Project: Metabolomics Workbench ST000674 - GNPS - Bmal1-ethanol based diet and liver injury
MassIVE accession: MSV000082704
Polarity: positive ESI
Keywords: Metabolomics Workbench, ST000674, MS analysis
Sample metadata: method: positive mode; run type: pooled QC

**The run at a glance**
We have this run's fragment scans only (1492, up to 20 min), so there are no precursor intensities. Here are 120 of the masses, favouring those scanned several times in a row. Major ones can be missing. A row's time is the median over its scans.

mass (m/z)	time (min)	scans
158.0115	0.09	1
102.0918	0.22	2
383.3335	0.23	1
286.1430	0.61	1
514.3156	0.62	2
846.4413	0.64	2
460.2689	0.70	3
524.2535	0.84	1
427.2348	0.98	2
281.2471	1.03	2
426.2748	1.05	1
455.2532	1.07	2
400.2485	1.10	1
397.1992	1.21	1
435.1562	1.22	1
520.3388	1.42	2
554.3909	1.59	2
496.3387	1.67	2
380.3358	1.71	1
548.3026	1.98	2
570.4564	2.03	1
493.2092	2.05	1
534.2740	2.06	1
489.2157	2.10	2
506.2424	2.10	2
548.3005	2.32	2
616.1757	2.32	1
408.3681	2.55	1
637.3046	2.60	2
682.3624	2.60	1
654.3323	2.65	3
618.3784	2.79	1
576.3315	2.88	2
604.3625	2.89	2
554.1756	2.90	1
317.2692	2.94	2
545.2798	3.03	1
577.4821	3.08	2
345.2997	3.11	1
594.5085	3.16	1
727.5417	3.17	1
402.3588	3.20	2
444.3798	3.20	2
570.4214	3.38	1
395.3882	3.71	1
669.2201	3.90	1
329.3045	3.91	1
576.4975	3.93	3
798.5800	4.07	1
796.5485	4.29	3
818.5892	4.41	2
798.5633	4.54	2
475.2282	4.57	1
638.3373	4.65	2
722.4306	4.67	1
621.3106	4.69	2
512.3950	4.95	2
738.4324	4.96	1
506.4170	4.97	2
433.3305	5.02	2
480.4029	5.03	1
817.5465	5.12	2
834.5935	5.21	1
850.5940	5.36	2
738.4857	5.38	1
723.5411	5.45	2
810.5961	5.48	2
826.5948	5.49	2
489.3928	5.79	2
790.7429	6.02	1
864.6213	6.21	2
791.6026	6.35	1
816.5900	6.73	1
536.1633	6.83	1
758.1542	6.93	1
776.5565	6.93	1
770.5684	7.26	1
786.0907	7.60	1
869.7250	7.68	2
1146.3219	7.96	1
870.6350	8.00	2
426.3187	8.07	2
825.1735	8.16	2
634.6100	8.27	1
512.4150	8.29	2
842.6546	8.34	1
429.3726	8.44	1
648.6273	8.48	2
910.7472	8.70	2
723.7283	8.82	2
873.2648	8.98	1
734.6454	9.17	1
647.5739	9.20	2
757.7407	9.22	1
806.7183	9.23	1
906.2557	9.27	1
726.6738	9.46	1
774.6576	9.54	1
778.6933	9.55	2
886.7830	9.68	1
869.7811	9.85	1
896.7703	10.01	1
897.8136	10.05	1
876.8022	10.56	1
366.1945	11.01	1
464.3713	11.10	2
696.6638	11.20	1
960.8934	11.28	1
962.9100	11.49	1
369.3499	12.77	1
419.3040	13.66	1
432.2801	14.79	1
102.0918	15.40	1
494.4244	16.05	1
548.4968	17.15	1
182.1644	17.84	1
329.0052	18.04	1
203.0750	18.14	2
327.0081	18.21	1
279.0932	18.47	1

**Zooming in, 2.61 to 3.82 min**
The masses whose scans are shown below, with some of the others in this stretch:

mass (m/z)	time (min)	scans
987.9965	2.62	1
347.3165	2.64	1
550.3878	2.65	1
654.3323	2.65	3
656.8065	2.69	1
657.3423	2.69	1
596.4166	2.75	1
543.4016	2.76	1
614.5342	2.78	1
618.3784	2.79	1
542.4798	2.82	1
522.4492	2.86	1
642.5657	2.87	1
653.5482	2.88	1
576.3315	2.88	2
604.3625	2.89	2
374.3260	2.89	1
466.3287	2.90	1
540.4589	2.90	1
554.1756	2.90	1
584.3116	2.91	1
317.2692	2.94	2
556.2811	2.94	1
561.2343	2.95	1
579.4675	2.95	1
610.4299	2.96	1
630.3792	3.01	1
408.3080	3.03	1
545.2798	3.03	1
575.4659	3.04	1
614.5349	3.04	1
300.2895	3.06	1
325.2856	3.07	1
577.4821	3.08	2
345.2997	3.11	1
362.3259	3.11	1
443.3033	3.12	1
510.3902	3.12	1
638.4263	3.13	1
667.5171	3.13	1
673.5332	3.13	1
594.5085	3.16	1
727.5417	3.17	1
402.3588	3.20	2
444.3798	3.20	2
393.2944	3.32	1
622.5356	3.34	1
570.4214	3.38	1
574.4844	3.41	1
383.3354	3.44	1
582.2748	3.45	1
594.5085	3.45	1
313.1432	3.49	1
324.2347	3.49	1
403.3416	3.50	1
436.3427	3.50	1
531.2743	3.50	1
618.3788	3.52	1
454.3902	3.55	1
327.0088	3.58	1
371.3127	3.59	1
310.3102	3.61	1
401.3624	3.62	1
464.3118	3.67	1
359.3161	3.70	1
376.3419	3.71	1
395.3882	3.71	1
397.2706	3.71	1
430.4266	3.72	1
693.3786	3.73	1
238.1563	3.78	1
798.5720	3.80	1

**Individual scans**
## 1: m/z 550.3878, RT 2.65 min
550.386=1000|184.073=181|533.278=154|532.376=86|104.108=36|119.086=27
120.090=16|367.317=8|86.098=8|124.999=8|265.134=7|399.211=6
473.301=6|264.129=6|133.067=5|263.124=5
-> Level 3: LPC 20:1 | C28H56NO7P | [M+H]+.
Fragment ions: m/z 104.108 C5H14NO+ | m/z 119.086 C9H11+ | m/z 184.073 C5H15NO4P+ | m/z 532.376 C28H55NO6P+ (loss of H2O) | m/z 550.386 precursor

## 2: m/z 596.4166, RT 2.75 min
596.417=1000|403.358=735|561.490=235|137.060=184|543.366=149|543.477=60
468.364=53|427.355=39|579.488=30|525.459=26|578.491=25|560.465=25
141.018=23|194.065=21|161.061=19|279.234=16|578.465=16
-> Likely formula C33H54O8 ([M+NH4]+, ion C33H58NO8+). Confidence 0.98.
Fragment ions: m/z 137.060 C8H9O2+ | m/z 403.358 C27H47O2+ | m/z 596.417 precursor

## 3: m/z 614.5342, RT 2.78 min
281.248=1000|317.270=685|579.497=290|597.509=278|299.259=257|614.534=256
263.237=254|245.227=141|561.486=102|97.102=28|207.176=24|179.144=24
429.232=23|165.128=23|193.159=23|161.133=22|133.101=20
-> Likely formula C36H68O6 ([M+NH4]+, ion C36H72NO6+). Confidence 0.91.
Fragment ions: m/z 245.227 C18H29+ | m/z 263.237 C18H31O+ | m/z 281.248 C18H33O2+ | m/z 299.259 C18H35O3+ | m/z 317.270 C18H37O4+ | m/z 561.486 C36H65O4+ (loss of 2 H2O + NH3) | m/z 579.497 C36H67O5+ (loss of H2O + NH3) | m/z 597.509 C36H69O6+ (loss of NH3) | m/z 614.534 precursor

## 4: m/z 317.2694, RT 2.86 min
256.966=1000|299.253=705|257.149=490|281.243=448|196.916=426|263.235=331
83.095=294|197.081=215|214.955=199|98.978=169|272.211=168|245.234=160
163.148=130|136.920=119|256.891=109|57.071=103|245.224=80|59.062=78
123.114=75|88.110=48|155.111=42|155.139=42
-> Tentative composition C18H37O4+. A better scan would help confirm this. Much of the strong signal is not assigned to this ion.

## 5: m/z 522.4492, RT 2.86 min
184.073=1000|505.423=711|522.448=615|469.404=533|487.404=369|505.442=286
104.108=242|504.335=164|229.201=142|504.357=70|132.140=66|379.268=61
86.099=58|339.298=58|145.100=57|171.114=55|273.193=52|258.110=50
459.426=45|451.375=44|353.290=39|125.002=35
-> Neutral losses: NH3 to 505.423. Fragments with one fitting formula: 104.108 C5H14NO+. Commonly read as 104.108 (choline), though other structures fit. Formula: undetermined. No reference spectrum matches.

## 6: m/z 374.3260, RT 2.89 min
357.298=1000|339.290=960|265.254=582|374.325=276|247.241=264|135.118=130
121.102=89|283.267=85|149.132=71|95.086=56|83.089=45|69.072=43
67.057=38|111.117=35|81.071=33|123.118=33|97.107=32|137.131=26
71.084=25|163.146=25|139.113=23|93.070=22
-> The ion is C21H44NO4+. Another ion of the same compound would help confirm this. Confidence 0.95.
Fragment ions: m/z 95.086 C7H11+ | m/z 121.102 C9H13+ | m/z 135.118 C10H15+ | m/z 149.132 C11H17+ | m/z 265.254 C18H33O+ | m/z 339.290 C21H39O3+ (loss of H2O + NH3) | m/z 374.325 precursor

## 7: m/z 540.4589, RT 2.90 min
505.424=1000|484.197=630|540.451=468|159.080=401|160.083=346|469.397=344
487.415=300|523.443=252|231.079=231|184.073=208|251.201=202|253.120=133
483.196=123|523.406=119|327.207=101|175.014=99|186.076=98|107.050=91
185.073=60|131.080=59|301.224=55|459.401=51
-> Tentative composition C32H62NO5+. The call may need more than this one scan.

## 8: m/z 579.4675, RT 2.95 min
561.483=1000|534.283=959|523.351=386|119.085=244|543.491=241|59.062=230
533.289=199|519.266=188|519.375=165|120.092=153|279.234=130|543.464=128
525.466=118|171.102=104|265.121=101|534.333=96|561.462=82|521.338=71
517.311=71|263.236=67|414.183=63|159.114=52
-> Neutral losses: HCl to 543.491. Fragments with one fitting formula: 119.085 C9H11+. Formula: undetermined. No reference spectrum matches.

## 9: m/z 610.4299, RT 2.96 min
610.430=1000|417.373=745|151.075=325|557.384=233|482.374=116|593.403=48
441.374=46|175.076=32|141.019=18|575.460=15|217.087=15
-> Likely formula C34H56O8 ([M+NH4]+, ion C34H60NO8+). Confidence 1.00.
Fragment ions: m/z 151.075 C9H11O2+ | m/z 175.076 C11H11O2+ | m/z 417.373 C28H49O2+ | m/z 441.374 C30H49O2+ | m/z 557.384 C34H53O6+ (loss of 2 H2O + NH3) | m/z 593.403 C34H57O8+ (loss of NH3) | m/z 610.430 precursor
Chance of each structure for C34H56O8 [M+NH4]+: Cc1c(OC2OC(C(=O)O)C(O)C(O)C2O)cc2c(c1C)OC(C)(CCCC(C)CCCC(C)CCCC(C)C)CC2 (in silico): 19% | other: 81%

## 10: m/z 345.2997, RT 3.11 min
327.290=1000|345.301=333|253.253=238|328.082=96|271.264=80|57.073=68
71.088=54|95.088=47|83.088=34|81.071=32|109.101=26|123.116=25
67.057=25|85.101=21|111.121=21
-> The ion is C20H41O4+. Another ion of the same compound would help confirm this. Confidence 0.97.
Fragment ions: m/z 253.253 C17H33O+ (loss of C3H8O3) | m/z 271.264 C17H35O2+ (loss of C3H6O2) | m/z 327.290 C20H39O3+ (loss of H2O) | m/z 345.301 precursor

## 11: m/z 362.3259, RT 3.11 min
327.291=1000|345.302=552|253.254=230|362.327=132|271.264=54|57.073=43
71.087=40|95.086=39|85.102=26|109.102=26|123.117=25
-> Likely the lipid MG 17:0 (C20H40O4, [M+NH4]+). Confidence 0.83.
Fragment ions: m/z 253.254 C17H33O+ | m/z 271.264 C17H35O2+ (loss of C3H9NO2) | m/z 327.291 C20H39O3+ (loss of H2O + NH3) | m/z 345.302 C20H41O4+ (loss of NH3) | m/z 362.327 precursor

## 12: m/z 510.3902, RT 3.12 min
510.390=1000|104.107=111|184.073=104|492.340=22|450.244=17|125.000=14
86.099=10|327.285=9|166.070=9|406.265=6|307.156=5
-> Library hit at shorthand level: LPC O-18:0 | C26H56NO6P | [M+H]+. Compound class: ether lysophosphatidylcholine.
Fragment ions: m/z 104.107 C5H14NO+ | m/z 125.000 C2H6O4P+ | m/z 184.073 C5H15NO4P+ | m/z 510.390 precursor

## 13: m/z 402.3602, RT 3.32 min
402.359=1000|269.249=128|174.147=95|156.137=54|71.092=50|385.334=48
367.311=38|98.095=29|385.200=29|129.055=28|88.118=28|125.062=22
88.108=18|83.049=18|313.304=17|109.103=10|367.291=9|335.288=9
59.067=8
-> Neutral losses: NH3 to 385.334. Fragments with one fitting formula: 129.055 C6H9O3+. Formula: undetermined. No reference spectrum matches.

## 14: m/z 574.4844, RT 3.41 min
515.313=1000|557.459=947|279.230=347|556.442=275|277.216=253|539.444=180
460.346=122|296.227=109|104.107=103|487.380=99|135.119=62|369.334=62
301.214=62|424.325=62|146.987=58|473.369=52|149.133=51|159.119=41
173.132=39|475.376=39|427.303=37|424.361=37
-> Neutral losses: NH3 to 557.459. Fragments with one fitting formula: 149.133 C11H17+, 104.107 C5H14NO+. Formula: undetermined. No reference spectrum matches.

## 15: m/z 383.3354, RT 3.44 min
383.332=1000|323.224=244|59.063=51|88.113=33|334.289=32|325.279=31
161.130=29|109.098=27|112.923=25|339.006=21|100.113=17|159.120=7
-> Fragments with one fitting formula: 100.113 C6H14N+, 88.113 C5H14N+. Formula: undetermined. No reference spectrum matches.

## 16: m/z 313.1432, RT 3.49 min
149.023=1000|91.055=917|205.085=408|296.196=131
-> The ion is C19H21O4+. Confidence 1.00.
Fragment ions: m/z 91.055 C7H7+ | m/z 205.085 C12H13O3+

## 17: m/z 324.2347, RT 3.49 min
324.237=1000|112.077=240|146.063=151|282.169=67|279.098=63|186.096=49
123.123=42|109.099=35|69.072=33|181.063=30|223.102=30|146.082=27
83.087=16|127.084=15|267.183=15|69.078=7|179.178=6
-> Candidate ion formulas, none certain: C19H34NOS+, score 0.64. The first would be C19H33NOS as [M+H]+. Under C19H34NOS+: fragment formulas: 186.096 C9H16NOS+, 146.063 C6H12NOS+, 112.077 C6H10NO+. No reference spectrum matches.

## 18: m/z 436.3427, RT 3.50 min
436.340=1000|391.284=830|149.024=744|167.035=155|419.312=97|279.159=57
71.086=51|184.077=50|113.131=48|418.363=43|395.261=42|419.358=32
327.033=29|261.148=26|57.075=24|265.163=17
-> Likely formula C26H42O4 ([M+NH4]+, ion C26H46NO4+). Confidence 0.94. Likely class: Benzene and substituted derivatives.
Fragment ions: m/z 71.086 C5H11+ | m/z 149.024 C8H5O3+ | m/z 167.035 C8H7O4+ | m/z 184.077 C12H10NO+ | m/z 279.159 C16H23O4+ | m/z 391.284 C24H39O4+ (loss of C2H7N) | m/z 436.340 precursor

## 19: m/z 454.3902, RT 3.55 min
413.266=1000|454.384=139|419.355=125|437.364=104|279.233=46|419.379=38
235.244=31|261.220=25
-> Neutral losses: NH3 to 437.364, H2O + NH3 to 419.355. Formula: undetermined. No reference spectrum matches.

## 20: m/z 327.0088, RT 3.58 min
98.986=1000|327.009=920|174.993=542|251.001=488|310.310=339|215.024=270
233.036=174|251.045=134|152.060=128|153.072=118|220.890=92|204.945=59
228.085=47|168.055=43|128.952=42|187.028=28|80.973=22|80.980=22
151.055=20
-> Likely formula C9H18Cl3O4P ([M+H]+, ion C9H19Cl3O4P+).

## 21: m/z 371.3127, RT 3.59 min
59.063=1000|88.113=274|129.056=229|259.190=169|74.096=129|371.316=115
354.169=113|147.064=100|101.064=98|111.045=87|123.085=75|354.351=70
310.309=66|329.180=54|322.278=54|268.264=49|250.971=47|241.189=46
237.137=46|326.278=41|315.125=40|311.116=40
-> Fragments with one fitting formula: 111.045 C6H7O2+, 88.113 C5H14N+, 74.096 C4H12N+. Formula: undetermined. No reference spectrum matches.

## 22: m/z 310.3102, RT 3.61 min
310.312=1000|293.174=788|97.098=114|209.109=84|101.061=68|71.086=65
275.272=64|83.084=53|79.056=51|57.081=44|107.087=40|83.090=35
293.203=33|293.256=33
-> Tentative composition C20H40NO+. The call may need more than this one scan.

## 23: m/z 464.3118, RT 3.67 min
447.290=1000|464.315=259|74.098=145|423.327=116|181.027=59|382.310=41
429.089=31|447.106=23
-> Candidate ion formulas, none certain: C23H47NO6P+, score 0.37. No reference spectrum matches.

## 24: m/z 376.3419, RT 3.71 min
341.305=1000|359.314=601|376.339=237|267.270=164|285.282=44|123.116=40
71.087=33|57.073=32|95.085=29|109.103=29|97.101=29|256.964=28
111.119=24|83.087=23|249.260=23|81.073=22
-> Likely formula C21H42O4 ([M+NH4]+, ion C21H46NO4+). Confidence 1.00. Likely class: Glycerolipids.
Fragment ions: m/z 267.270 C18H35O+ | m/z 341.305 C21H41O3+ (loss of H2O + NH3) | m/z 359.314 C21H43O4+ (loss of NH3) | m/z 376.339 precursor

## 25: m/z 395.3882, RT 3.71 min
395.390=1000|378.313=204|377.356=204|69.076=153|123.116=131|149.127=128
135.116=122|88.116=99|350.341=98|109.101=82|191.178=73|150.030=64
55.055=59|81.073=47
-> Fragments with one fitting formula: 150.030 C6H4N3O2+, 123.116 C9H15+, 109.101 C8H13+, 55.055 C4H7+. Formula: undetermined. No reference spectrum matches.

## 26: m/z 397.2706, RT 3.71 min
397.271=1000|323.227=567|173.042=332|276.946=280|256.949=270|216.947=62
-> Elutes with scan 24, and the two masses fit one molecule, C21H42O4, as [M+NH4]+ there and [M+K]+ here. The ion is then C21H42KO4+.

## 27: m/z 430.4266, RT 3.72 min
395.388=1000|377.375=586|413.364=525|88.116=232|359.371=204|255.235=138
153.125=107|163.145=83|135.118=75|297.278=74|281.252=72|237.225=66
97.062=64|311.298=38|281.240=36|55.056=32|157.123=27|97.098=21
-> Tentative composition C26H56NO3+. A better scan would help confirm this.

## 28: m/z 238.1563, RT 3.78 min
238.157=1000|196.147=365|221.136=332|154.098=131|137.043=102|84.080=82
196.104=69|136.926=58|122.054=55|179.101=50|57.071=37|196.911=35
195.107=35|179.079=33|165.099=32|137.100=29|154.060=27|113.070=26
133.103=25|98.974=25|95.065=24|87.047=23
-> Neutral losses: C2H2O to 196.147. Fragments with one fitting formula: 113.070 C5H9N2O+, 84.080 C5H10N+, 57.071 C4H9+. Commonly read as 84.080 (lysine or pipecolate immonium), though other structures fit. Formula: undetermined. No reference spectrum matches.

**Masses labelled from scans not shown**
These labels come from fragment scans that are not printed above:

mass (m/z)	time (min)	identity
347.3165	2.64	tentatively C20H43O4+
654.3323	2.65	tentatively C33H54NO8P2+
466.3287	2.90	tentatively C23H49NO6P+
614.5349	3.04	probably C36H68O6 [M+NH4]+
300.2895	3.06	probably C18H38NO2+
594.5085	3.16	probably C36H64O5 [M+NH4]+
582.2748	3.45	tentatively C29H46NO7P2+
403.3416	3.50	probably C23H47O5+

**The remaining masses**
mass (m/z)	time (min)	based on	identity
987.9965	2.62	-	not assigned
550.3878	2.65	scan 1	LPC 20:1, C28H56NO7P [M+H]+
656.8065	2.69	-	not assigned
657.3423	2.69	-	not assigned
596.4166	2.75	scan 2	probably C33H54O8 [M+NH4]+
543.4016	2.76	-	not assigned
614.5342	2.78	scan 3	probably C36H68O6 [M+NH4]+
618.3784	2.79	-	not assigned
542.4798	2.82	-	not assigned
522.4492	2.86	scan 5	not assigned
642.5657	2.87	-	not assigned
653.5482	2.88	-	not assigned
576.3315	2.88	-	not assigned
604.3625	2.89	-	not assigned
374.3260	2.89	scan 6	probably C21H44NO4+
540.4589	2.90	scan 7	tentatively C32H62NO5+
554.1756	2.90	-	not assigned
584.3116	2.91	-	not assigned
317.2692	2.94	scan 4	tentatively C18H37O4+ (the spectrum may be mixed)
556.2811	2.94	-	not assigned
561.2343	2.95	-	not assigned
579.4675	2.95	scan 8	not assigned
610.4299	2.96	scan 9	probably C34H56O8 [M+NH4]+
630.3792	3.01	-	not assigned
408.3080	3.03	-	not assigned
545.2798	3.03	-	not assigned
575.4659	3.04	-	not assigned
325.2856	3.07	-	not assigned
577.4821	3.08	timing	probably [M+H]+ of the molecule that gives 594.5085 (C36H64O5)
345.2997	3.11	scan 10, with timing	probably [M+H]+ of the molecule that gives 362.3259 (likely MG 17:0)
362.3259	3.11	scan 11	likely MG 17:0, C20H40O4 [M+NH4]+
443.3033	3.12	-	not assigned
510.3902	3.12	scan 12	putatively LPC O-18:0, C26H56NO6P [M+H]+
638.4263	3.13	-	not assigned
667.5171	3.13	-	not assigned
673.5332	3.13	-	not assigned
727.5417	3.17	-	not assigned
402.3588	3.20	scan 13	not assigned
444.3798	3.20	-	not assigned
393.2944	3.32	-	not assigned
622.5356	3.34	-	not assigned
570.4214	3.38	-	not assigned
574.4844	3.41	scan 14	not assigned
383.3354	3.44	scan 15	not assigned
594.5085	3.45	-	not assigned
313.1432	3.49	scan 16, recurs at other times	C19H21O4+ (perhaps background, or a peak's tail)
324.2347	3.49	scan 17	not assigned
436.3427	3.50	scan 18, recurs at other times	probably C26H42O4 [M+NH4]+ (perhaps background, or a peak's tail)
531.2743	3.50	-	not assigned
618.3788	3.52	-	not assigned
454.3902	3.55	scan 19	not assigned
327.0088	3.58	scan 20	probably C9H18Cl3O4P [M+H]+
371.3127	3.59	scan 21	not assigned
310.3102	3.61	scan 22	tentatively C20H40NO+
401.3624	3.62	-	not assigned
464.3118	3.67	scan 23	not assigned
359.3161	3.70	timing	probably [M+H]+ of the molecule that gives 376.3419 (C21H42O4)
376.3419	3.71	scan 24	probably C21H42O4 [M+NH4]+
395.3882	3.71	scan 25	not assigned
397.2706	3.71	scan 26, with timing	probably [M+K]+ of the molecule that gives 376.3419 (C21H42O4)
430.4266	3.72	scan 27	tentatively C26H56NO3+
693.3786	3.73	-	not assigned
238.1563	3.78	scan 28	not assigned
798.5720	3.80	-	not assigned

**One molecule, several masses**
- At 3.11 min, 2 masses probably come from one molecule, likely MG 17:0 (C20H40O4): 362.3259 [M+NH4]+ and 345.2997 [M+H]+.
- At 3.16 min, 2 masses probably come from one molecule, C36H64O5: 594.5085 [M+NH4]+ and 577.4821 [M+H]+.
- At 3.71 min, 3 masses probably come from one molecule, C21H42O4: 376.3419 [M+NH4]+, 359.3161 [M+H]+ and 397.2706 [M+K]+.